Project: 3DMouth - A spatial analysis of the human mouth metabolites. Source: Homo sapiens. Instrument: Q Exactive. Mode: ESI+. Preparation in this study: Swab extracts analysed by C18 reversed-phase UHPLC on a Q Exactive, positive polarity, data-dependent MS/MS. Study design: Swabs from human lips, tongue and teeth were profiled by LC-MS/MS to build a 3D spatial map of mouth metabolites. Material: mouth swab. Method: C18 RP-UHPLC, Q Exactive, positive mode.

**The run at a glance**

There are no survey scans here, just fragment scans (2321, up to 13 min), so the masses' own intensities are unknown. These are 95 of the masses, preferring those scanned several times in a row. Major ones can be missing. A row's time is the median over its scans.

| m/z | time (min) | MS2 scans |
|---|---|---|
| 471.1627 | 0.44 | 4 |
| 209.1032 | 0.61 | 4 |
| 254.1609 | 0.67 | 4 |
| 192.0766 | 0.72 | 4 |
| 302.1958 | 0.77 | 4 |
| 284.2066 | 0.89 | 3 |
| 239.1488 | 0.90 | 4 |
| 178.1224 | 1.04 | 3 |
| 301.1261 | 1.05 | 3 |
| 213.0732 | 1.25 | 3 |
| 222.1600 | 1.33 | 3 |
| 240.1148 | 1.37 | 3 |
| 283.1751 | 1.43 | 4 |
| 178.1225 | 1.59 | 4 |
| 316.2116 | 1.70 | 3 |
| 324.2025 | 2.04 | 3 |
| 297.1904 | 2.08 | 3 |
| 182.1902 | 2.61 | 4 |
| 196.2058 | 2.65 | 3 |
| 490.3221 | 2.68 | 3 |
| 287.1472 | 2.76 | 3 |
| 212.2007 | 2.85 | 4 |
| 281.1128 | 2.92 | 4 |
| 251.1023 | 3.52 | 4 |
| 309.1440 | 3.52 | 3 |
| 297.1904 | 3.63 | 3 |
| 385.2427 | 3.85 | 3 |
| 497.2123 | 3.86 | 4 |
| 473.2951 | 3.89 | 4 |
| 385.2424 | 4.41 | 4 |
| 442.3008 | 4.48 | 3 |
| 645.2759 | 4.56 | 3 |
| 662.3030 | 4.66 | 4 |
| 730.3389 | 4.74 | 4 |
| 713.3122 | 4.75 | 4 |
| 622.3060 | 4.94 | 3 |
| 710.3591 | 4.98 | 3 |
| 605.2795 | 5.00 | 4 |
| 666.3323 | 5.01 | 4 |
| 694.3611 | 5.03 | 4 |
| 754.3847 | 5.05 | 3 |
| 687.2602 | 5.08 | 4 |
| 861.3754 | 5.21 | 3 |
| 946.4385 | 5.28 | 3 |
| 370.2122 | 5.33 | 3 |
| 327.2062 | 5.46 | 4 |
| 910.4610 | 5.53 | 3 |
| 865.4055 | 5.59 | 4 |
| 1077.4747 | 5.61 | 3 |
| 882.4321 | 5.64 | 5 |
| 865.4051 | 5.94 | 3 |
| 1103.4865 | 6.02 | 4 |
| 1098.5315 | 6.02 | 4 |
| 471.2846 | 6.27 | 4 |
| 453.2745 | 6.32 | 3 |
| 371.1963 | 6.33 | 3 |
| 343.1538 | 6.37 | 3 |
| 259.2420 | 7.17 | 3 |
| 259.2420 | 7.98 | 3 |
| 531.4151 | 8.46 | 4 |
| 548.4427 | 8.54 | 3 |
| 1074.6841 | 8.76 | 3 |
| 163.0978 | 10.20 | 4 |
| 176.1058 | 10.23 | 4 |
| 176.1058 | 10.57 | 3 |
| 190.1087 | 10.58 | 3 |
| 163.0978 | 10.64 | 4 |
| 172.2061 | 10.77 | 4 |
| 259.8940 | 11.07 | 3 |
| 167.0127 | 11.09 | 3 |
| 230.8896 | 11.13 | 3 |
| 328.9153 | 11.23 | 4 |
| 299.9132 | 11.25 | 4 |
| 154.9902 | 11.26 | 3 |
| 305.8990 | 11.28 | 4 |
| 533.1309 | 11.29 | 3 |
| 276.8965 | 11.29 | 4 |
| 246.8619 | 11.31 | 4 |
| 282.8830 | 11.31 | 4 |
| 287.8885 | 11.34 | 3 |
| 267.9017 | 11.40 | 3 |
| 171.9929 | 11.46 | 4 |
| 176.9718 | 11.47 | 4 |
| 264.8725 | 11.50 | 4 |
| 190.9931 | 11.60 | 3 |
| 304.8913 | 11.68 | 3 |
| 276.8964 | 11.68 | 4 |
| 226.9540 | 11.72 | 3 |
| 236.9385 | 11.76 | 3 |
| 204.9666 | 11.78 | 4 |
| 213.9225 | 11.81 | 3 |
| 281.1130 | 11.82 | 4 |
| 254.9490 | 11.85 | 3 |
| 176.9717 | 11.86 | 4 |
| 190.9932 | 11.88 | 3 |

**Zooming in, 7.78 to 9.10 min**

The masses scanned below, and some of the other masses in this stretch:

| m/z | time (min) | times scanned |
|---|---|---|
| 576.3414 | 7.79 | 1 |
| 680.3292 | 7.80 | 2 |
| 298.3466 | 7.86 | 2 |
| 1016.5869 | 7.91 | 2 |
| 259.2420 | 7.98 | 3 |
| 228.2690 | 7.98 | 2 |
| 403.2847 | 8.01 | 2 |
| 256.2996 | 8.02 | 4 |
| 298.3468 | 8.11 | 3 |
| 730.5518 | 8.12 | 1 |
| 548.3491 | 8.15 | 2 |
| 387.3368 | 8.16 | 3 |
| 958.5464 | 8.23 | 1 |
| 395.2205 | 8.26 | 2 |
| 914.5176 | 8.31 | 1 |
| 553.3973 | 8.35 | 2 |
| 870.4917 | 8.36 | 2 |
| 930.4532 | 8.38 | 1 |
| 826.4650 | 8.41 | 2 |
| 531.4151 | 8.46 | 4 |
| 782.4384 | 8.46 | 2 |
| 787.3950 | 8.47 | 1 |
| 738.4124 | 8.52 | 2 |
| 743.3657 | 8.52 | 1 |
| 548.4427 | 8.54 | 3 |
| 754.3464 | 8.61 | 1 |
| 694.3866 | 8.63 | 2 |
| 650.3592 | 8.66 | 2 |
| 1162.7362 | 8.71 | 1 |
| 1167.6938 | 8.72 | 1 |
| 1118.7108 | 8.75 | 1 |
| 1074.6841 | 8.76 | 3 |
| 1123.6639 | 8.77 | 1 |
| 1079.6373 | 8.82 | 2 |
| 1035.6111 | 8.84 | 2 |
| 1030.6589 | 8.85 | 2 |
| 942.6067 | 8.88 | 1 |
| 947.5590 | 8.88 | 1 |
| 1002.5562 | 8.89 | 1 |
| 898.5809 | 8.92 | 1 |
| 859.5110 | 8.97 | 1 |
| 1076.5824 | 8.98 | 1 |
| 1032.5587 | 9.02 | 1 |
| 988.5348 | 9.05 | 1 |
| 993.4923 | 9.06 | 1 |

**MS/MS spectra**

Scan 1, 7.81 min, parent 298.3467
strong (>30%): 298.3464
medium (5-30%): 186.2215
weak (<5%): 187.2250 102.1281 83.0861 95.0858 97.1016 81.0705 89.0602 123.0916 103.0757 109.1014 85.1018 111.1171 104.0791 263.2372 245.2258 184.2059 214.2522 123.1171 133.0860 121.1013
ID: Ion formula C20H44N+; adduct and structure open. Likely class: Organonitrogen compounds.
Fragment ions: 83.0861 = C6H11+ | 97.1016 = C7H13+ | 102.1281 = C6H16N+ | 186.2215 = C12H28N+ | 298.3464 = C20H44N+ (precursor)

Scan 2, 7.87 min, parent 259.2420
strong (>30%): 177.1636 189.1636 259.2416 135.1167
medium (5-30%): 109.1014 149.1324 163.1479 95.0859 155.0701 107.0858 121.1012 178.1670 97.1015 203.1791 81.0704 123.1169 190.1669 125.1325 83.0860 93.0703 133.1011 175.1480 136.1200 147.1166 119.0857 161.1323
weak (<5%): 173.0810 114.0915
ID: Ion formula C19H31+; adduct and structure open.
Fragment ions: 81.0704 = C6H9+ | 83.0860 = C6H11+ | 93.0703 = C7H9+ | 95.0859 = C7H11+ | 97.1015 = C7H13+ | 107.0858 = C8H11+ | 109.1014 = C8H13+ | 119.0857 = C9H11+ | 121.1012 = C9H13+ | 123.1169 = C9H15+ | 125.1325 = C9H17+ | 135.1167 = C10H15+ | 147.1166 = C11H15+ | 149.1324 = C11H17+ | 161.1323 = C12H17+ (loss of C7H14) | 163.1479 = C12H19+ (loss of C7H12) | 175.1480 = C13H19+ (loss of C6H12) | 177.1636 = C13H21+ (loss of C6H10) | 189.1636 = C14H21+ (loss of C5H10) | 203.1791 = C15H23+ (loss of C4H8) | 259.2416 = C19H31+ (precursor)
Candidates, with the chance of each: 5alpha-Androstan-3beta-ol, CC12CCCC1C1CCC3CC(O)CCC3(C)C1CC2 as [M+H-H2O]+ 0.08 | CCCC=CC=C(C)C=CC1=C(C)CCCC1(C)C as [M+H]+ 0.05 | other 0.87

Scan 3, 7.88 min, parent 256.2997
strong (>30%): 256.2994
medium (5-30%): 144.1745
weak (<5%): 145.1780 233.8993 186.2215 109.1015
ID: Ion formula C17H38N+; adduct and structure open. Likely class: Organonitrogen compounds.
Fragment ions: 144.1745 = C9H22N+ | 186.2215 = C12H28N+ (loss of C5H10) | 256.2994 = C17H38N+ (precursor)

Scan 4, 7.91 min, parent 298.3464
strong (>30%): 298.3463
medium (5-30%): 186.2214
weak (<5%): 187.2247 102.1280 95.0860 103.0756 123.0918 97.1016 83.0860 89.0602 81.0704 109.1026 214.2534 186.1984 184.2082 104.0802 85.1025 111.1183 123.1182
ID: Ion formula C20H44N+; adduct and structure open. Likely class: Organonitrogen compounds.
Fragment ions: 83.0860 = C6H11+ | 97.1016 = C7H13+ | 102.1280 = C6H16N+ | 186.2214 = C12H28N+ | 298.3463 = C20H44N+ (precursor)

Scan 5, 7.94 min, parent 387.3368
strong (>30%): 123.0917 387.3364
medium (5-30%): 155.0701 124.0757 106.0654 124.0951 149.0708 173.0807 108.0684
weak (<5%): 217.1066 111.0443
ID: C25H43N2O+; most likely C25H42N2O as [M+H]+. No structure assigned. Likely class: Benzene and substituted derivatives.
Fragment ions: 106.0654 = C7H8N+ | 123.0917 = C7H11N2+ | 124.0757 = C7H10NO+ | 149.0708 = C8H9N2O+ | 387.3364 = C25H43N2O+ (precursor)

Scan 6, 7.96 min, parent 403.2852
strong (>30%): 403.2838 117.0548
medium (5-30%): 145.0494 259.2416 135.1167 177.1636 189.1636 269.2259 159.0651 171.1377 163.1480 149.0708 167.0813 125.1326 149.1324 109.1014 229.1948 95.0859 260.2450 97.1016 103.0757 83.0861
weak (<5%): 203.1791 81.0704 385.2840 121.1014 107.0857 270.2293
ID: Ion formula C25H39O4+; adduct and structure open.
Fragment ions: 81.0704 = C6H9+ | 83.0861 = C6H11+ | 95.0859 = C7H11+ | 97.1016 = C7H13+ | 103.0757 = C5H11O2+ | 107.0857 = C8H11+ | 109.1014 = C8H13+ | 117.0548 = C5H9O3+ | 121.1014 = C9H13+ | 125.1326 = C9H17+ | 135.1167 = C10H15+ | 145.0494 = C6H9O4+ | 149.1324 = C11H17+ | 159.0651 = C7H11O4+ | 163.1480 = C12H19+ | 171.1377 = C10H19O2+ | 177.1636 = C13H21+ | 189.1636 = C14H21+ | 203.1791 = C15H23+ | 229.1948 = C17H25+ | 259.2416 = C19H31+ | 269.2259 = C20H29+ | 403.2838 = C25H39O4+ (precursor)

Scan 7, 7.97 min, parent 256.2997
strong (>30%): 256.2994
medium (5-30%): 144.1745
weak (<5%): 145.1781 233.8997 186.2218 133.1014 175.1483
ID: Ion formula C17H38N+; adduct and structure open. Likely class: Organonitrogen compounds.
Fragment ions: 144.1745 = C9H22N+ | 186.2218 = C12H28N+ (loss of C5H10) | 256.2994 = C17H38N+ (precursor)

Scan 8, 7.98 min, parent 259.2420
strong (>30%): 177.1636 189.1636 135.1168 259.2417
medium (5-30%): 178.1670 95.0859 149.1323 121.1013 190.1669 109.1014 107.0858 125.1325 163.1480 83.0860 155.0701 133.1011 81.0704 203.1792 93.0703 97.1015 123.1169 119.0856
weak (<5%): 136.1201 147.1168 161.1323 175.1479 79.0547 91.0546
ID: Ion formula C19H31+; adduct and structure open.
Fragment ions: 81.0704 = C6H9+ | 83.0860 = C6H11+ | 93.0703 = C7H9+ | 95.0859 = C7H11+ | 97.1015 = C7H13+ | 107.0858 = C8H11+ | 109.1014 = C8H13+ | 119.0856 = C9H11+ | 121.1013 = C9H13+ | 123.1169 = C9H15+ | 125.1325 = C9H17+ | 135.1168 = C10H15+ | 147.1168 = C11H15+ | 149.1323 = C11H17+ | 163.1480 = C12H19+ (loss of C7H12) | 177.1636 = C13H21+ (loss of C6H10) | 189.1636 = C14H21+ (loss of C5H10) | 203.1792 = C15H23+ (loss of C4H8) | 259.2417 = C19H31+ (precursor)

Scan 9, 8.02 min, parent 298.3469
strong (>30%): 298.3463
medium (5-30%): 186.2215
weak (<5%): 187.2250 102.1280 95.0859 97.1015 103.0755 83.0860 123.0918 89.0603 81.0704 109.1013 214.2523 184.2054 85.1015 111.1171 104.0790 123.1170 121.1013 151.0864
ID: Ion formula C20H44N+; adduct and structure open. Likely class: Organonitrogen compounds.
Fragment ions: 83.0860 = C6H11+ | 97.1015 = C7H13+ | 102.1280 = C6H16N+ | 186.2215 = C12H28N+ | 298.3463 = C20H44N+ (precursor)

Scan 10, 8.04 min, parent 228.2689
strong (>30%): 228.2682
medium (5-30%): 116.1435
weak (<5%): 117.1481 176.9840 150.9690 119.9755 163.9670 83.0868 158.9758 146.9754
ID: Ion formula C15H34N+; adduct and structure open. Likely class: Organonitrogen compounds.
Fragment ions: 116.1435 = C7H18N+ | 228.2682 = C15H34N+ (precursor)

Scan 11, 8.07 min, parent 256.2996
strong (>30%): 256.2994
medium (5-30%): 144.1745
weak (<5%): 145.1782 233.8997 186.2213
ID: Ion formula C17H38N+; adduct and structure open. Likely class: Organonitrogen compounds.
Fragment ions: 144.1745 = C9H22N+ | 186.2213 = C12H28N+ (loss of C5H10) | 256.2994 = C17H38N+ (precursor)

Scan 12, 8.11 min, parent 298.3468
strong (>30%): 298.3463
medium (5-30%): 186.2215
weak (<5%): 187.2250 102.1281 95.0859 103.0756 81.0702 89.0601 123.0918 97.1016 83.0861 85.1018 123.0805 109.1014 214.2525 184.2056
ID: Ion formula C20H44N+; adduct and structure open. Likely class: Organonitrogen compounds.
Fragment ions: 83.0861 = C6H11+ | 85.1018 = C6H13+ | 97.1016 = C7H13+ | 102.1281 = C6H16N+ | 186.2215 = C12H28N+ | 298.3463 = C20H44N+ (precursor)

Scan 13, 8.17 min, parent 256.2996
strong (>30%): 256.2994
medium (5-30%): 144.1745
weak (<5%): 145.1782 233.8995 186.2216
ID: Ion formula C17H38N+; adduct and structure open. Likely class: Organonitrogen compounds.
Fragment ions: 144.1745 = C9H22N+ | 186.2216 = C12H28N+ (loss of C5H10) | 256.2994 = C17H38N+ (precursor)

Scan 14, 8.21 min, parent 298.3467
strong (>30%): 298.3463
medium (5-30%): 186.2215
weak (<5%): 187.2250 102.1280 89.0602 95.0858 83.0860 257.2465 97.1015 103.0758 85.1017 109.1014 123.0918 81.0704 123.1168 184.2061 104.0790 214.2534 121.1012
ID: Ion formula C20H44N+; adduct and structure open. Likely class: Organonitrogen compounds.
Fragment ions: 83.0860 = C6H11+ | 85.1017 = C6H13+ | 97.1015 = C7H13+ | 102.1280 = C6H16N+ | 186.2215 = C12H28N+ | 298.3463 = C20H44N+ (precursor)

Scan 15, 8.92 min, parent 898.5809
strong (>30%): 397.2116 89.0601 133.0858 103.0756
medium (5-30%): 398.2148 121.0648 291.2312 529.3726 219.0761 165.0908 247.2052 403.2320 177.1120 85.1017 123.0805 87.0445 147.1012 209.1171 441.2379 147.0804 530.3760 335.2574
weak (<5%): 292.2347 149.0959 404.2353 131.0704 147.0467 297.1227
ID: Low-mass fragments fit 89.0601 C4H9O2+, 87.0445 C4H7O2+, 85.1017 C6H13+. Often a marker: 89.0601 (polyethylene glycol unit); isomers are possible.

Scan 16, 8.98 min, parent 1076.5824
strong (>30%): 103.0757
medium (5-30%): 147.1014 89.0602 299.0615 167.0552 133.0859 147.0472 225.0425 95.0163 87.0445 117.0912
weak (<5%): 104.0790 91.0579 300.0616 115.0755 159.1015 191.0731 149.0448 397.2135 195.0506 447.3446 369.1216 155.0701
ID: Low-mass fragments fit 89.0602 C4H9O2+, 87.0445 C4H7O2+.

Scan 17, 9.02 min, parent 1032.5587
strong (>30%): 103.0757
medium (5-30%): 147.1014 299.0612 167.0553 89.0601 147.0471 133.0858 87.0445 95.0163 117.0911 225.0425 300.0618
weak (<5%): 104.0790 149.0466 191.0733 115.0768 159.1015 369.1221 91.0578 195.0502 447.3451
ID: Low-mass fragments fit 89.0601 C4H9O2+, 87.0445 C4H7O2+. Often a marker: 89.0601 (polyethylene glycol unit); isomers are possible.

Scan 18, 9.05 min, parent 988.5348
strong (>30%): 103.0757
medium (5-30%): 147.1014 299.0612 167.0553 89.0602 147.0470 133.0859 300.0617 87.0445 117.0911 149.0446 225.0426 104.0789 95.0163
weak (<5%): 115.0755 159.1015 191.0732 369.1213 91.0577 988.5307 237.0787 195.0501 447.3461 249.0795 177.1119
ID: Low-mass fragments fit 89.0602 C4H9O2+, 87.0445 C4H7O2+.

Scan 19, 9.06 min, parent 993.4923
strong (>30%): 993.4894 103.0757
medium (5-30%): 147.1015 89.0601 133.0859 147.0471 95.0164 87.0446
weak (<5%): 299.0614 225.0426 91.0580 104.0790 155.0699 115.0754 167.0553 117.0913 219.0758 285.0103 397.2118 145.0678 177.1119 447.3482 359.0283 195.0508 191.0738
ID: Low-mass fragments fit 89.0601 C4H9O2+, 87.0446 C4H7O2+. Often a marker: 89.0601 (polyethylene glycol unit); isomers are possible.

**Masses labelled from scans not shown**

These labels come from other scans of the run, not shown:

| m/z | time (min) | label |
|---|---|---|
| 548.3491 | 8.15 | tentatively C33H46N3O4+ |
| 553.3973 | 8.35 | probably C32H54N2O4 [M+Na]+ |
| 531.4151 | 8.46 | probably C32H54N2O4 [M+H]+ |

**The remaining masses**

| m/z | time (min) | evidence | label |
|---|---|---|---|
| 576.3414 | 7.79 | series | probably an ethoxylated polymer, in a series with steps of C2H4O |
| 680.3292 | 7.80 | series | probably an ethoxylated polymer, in a series with steps of C2H4O |
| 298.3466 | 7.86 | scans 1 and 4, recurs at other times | C20H44N+ (perhaps background, or a peak's tail) |
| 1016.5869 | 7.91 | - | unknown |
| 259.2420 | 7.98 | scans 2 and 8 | C19H31+ |
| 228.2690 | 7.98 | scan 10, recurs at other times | C15H34N+ (perhaps background, or a peak's tail) |
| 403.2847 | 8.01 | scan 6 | C25H39O4+ |
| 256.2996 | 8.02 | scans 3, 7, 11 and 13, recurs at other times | C17H38N+ (perhaps background, or a peak's tail) |
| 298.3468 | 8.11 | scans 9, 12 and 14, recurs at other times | C20H44N+ (perhaps background, or a peak's tail) |
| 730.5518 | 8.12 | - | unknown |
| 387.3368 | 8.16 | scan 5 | probably C25H42N2O [M+H]+ |
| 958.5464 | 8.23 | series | probably an ethoxylated polymer, in a series with steps of C2H4O |
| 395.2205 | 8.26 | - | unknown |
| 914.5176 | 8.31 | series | probably an ethoxylated polymer, in a series with steps of C2H4O |
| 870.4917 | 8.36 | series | probably an ethoxylated polymer, in a series with steps of C2H4O |
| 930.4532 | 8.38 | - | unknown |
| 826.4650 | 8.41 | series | probably an ethoxylated polymer, in a series with steps of C2H4O |
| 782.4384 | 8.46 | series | probably an ethoxylated polymer, in a series with steps of C2H4O |
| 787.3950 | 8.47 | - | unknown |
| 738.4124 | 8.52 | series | probably an ethoxylated polymer, in a series with steps of C2H4O |
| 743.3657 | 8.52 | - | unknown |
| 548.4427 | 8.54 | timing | probably [M+NH4]+ of the molecule that gives 531.4151 (C32H54N2O4) |
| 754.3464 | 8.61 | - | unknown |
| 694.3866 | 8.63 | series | probably an ethoxylated polymer, in a series with steps of C2H4O |
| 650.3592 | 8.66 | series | probably an ethoxylated polymer, in a series with steps of C2H4O |
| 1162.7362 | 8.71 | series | probably an ethoxylated polymer, in a series with steps of C2H4O |
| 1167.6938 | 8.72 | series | probably an ethoxylated polymer, in a series with steps of C2H4O |
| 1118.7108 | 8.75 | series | probably an ethoxylated polymer, in a series with steps of C2H4O |
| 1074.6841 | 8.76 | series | probably an ethoxylated polymer, in a series with steps of C2H4O |
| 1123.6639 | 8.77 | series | probably an ethoxylated polymer, in a series with steps of C2H4O |
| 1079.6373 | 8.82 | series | probably an ethoxylated polymer, in a series with steps of C2H4O |
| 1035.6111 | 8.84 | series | probably an ethoxylated polymer, in a series with steps of C2H4O |
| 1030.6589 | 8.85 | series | probably an ethoxylated polymer, in a series with steps of C2H4O |
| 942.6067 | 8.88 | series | probably an ethoxylated polymer, in a series with steps of C2H4O |
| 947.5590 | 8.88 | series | probably an ethoxylated polymer, in a series with steps of C2H4O |
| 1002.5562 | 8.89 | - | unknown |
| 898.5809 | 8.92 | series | probably an ethoxylated polymer, in a series with steps of C2H4O |
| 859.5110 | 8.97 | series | probably an ethoxylated polymer, in a series with steps of C2H4O |
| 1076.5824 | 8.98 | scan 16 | unknown |
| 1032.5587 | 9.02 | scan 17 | unknown |
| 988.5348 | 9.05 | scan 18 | unknown |
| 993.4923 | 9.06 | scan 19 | unknown |

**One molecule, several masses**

- At 8.46 min, 2 masses probably come from one molecule, C32H54N2O4: 531.4151 [M+H]+ and 548.4427 [M+NH4]+.